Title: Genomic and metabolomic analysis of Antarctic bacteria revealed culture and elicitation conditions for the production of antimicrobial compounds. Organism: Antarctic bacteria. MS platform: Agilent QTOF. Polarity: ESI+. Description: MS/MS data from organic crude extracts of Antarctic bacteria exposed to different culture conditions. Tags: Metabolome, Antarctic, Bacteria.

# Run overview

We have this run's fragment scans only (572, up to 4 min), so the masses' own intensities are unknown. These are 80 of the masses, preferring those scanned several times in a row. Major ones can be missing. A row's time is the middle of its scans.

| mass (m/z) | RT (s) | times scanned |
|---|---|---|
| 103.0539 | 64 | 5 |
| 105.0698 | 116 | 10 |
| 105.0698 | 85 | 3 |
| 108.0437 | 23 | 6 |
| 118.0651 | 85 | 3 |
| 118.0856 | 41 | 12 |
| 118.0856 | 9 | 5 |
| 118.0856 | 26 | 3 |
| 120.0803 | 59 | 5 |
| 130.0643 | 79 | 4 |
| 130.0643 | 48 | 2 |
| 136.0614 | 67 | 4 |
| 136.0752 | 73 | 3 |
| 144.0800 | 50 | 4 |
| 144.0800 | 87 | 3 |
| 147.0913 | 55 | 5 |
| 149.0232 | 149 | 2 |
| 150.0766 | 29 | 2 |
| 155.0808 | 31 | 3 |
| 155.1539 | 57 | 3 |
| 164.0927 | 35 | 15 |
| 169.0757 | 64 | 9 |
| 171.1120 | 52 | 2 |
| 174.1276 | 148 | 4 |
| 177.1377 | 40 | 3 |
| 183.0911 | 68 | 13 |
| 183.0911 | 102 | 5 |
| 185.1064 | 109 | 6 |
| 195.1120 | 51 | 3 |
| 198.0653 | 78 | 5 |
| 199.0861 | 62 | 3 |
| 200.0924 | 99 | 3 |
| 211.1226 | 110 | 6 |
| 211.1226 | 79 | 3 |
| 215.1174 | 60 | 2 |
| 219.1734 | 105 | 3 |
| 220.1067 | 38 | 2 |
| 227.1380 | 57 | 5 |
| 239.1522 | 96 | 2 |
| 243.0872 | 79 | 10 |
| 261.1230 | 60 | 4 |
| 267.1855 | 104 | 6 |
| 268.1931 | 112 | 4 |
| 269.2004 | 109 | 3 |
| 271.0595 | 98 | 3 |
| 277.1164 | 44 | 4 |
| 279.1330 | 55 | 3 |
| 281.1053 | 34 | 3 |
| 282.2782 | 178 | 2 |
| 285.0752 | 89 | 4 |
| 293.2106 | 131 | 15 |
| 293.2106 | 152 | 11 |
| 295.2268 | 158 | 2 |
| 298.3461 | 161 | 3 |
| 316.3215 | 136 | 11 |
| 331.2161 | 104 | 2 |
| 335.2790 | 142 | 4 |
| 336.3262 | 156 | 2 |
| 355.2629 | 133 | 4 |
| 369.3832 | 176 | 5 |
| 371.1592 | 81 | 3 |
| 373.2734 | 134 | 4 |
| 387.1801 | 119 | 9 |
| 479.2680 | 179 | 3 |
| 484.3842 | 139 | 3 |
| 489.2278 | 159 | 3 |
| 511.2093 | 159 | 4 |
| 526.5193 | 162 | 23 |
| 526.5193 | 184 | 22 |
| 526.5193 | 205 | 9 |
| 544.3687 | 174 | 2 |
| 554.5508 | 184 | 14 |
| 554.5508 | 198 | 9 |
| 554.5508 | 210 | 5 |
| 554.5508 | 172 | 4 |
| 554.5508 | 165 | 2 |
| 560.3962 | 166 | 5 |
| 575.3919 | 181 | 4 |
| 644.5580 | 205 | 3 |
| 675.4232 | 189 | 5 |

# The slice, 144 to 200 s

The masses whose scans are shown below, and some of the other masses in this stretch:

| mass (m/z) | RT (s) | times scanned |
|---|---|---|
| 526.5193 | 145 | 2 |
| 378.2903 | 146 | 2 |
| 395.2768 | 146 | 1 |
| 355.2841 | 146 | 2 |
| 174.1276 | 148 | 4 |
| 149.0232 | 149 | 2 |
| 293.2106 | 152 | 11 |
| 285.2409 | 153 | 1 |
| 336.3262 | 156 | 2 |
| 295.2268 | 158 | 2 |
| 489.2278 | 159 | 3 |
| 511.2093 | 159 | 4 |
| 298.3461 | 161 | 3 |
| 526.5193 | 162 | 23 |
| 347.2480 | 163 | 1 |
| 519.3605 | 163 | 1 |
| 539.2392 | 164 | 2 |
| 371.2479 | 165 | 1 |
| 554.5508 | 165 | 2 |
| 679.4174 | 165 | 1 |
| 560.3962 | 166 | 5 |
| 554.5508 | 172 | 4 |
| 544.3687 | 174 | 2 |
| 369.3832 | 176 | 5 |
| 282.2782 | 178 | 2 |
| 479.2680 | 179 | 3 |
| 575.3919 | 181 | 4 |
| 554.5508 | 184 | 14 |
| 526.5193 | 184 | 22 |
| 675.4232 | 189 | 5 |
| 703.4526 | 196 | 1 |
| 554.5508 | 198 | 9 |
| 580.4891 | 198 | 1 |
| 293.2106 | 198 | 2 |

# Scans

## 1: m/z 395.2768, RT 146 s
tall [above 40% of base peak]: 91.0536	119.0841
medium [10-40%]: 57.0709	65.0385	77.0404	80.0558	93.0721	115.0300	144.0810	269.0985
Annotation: Best ion formula, uncertain: C23H39O5+. A better scan would help confirm this.
Peak assignments: 119.0841: C9H11+; 91.0536: C7H7+; 65.0385: C5H5+; 57.0709: C4H9+
Candidates for C23H38O5 [M+H]+, with the chance of each: Gemeprost, CCCCC(C)(C)C(O)C=CC1C(O)CC(=O)C1CCCCC=CC(=O)OC: 26%; other: 74%

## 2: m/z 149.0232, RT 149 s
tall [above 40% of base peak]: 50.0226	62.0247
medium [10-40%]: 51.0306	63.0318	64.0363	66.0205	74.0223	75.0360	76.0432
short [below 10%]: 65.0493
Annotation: Best ion formula, uncertain: C8H5O3+. A better scan would help confirm this. Much of the strong signal is not assigned to this ion.

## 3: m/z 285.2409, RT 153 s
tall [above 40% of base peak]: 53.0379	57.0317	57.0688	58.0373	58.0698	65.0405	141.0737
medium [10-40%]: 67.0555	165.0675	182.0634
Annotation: Ion formula C17H33O3+; adduct and structure open. A better scan would help confirm this. Much of the strong signal is not assigned to this ion.

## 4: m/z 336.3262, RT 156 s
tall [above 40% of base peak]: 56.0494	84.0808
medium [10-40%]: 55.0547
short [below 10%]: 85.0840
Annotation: Ranked ion formulas (unconfirmed): C22H42NO+ 0.85. If right, neutral C22H41NO, [M+H]+. If C22H42NO+: peaks explained: 84.0808 C5H10N+, 56.0494 C3H6N+, 55.0547 C4H7+.

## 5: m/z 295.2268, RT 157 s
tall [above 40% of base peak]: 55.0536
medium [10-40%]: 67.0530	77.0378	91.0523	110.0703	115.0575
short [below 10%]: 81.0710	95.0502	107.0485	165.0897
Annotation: C18H31O3+; most likely C18H30O3 as [M+H]+. No structure assigned.
Peak assignments: 165.0897: C10H13O2+; 107.0485: C7H7O+; 95.0502: C6H7O+; 91.0523: C7H7+; 81.0710: C6H9+; 77.0378: C6H5+; 67.0530: C5H7+; 55.0536: C4H7+

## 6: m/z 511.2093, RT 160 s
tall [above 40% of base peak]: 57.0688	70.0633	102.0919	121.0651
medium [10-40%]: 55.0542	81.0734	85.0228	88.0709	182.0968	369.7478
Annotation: Small ions: 70.0633 C4H8N+, 57.0688 C4H9+, 55.0542 C4H7+.

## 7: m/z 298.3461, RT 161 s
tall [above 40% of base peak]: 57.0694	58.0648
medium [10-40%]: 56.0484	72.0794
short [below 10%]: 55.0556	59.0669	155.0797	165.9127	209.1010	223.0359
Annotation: Best ion formula, uncertain: C20H44N+. Class: Organonitrogen compounds.
Peak assignments: 72.0794: C4H10N+; 58.0648: C3H8N+; 57.0694: C4H9+; 55.0556: C4H7+

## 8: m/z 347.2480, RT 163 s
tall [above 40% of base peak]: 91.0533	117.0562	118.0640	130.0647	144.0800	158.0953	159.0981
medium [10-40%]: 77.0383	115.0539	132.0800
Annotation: Best ion formula, uncertain: C24H31N2+.
Peak assignments: 158.0953: C11H12N+; 144.0800: C10H10N+; 132.0800: C9H10N+; 130.0647: C9H8N+; 118.0640: C8H8N+; 115.0539: C9H7+; 91.0533: C7H7+; 77.0383: C6H5+
Candidates for C24H30N2 [M+H]+, with the chance of each: CC1=CC(C)(C)Nc2ccc(C3(C)CC(C)(C)Nc4ccccc43)cc21: 16%; other: 84%

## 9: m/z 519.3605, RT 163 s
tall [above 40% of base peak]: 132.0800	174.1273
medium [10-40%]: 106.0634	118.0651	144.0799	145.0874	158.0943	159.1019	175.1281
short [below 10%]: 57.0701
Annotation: Small ions: 118.0651 C8H8N+, 57.0701 C4H9+.

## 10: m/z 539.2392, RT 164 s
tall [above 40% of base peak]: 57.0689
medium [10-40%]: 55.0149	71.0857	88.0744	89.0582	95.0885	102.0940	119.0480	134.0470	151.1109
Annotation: Small ions: 89.0582 C4H9O2+, 88.0744 C4H10NO+, 71.0857 C5H11+, 57.0689 C4H9+.

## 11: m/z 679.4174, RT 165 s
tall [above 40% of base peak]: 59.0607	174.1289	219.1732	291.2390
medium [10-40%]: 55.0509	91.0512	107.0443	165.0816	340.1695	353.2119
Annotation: Ion formula C39H60NaO8+; adduct and structure open. This ion alone may not settle the call.

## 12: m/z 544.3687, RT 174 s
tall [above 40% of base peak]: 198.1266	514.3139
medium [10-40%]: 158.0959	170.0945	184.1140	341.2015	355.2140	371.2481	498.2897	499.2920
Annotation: Best ion formula, uncertain: C38H46N3+.
Peak assignments: 371.2481: C26H31N2+; 355.2140: C25H27N2+; 341.2015: C24H25N2+; 198.1266: C14H16N+; 170.0945: C12H12N+; 158.0959: C11H12N+
Candidates for C38H45N3 [M+H]+, with the chance of each: CC1=CC(C)(C)Nc2ccc(Cc3cc(Cc4ccc5c(c4)C(C)=CC(C)(C)N5)c4c(c3)C(C)=CC(C)(C)N4)cc21: 11%; CC1=CC(C)(C)Nc2ccc(C(C)(c3ccc4c(c3)C(C)=CC(C)(C)N4)c3ccc4c(c3)C(C)=CC(C)(C)N4)cc21 (in silico): 10%; other: 79%

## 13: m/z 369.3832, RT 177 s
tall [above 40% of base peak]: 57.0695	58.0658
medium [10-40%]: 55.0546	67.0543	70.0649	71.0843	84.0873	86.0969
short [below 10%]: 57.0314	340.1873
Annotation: [M+H]+ of C23H48N2O; a weak lead is Stearamidopropyl dimethylamine, CCCCCCCCCCCCCCCCCC(=O)NCCCN(C)C or something close to it. Class: Fatty Acyls.
Peak assignments: 86.0969: C5H12N+; 71.0843: C5H11+; 70.0649: C4H8N+; 67.0543: C5H7+; 58.0658: C3H8N+; 57.0695: C4H9+; 55.0546: C4H7+

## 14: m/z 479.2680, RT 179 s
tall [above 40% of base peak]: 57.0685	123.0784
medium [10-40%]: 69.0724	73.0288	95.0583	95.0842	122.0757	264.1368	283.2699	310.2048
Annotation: Best ion formula, uncertain: C28H41NaO3P+. This ion alone may not settle the call.

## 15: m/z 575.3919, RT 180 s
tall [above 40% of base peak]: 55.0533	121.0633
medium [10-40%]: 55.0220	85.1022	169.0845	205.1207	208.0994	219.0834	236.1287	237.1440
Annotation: Small ions: 85.1022 C6H13+, 55.0533 C4H7+.

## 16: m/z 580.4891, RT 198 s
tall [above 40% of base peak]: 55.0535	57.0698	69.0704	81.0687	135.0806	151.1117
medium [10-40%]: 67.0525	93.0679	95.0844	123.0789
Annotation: Ranked ion formulas (unconfirmed): C35H66NO5+ 0.67. If C35H66NO5+: fragment formulas: 151.1117 C10H15O+, 135.0806 C9H11O+, 123.0789 C8H11O+, 95.0844 C7H11+, 81.0687 C6H9+, 69.0704 C5H9+, 67.0525 C5H7+, 57.0698 C4H9+, 55.0535 C4H7+.

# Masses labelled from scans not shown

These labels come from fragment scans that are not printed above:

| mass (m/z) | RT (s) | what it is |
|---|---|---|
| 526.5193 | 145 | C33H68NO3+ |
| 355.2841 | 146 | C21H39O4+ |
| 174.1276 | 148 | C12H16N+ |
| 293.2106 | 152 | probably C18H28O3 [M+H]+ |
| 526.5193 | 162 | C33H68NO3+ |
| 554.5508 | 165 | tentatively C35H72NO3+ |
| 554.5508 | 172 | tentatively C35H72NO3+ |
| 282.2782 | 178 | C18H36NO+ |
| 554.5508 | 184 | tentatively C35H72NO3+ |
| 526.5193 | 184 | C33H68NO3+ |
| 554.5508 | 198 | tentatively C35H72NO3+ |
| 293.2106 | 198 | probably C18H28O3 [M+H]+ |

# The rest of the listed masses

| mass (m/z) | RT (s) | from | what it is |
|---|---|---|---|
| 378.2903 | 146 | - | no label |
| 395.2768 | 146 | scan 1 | tentatively C23H39O5+ |
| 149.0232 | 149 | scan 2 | tentatively C8H5O3+ (the spectrum may be mixed) |
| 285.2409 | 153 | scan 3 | probably C17H33O3+ (the spectrum may be mixed) |
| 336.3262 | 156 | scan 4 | no label |
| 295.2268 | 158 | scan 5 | probably C18H30O3 [M+H]+ |
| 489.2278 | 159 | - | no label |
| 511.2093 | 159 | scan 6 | no label |
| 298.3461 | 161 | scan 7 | tentatively C20H44N+ |
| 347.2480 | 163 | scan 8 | tentatively C24H31N2+ |
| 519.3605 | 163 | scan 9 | no label |
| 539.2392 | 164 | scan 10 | no label |
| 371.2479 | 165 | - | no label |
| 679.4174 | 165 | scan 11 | probably C39H60NaO8+ |
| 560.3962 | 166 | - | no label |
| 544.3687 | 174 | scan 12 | tentatively C38H46N3+ |
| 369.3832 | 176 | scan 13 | tentatively Stearamidopropyl dimethylamine or an isomer, C23H48N2O [M+H]+, usually a lab contaminant |
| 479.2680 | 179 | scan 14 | tentatively C28H41NaO3P+ |
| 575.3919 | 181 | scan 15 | no label |
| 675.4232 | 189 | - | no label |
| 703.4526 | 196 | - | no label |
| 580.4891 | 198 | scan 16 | no label |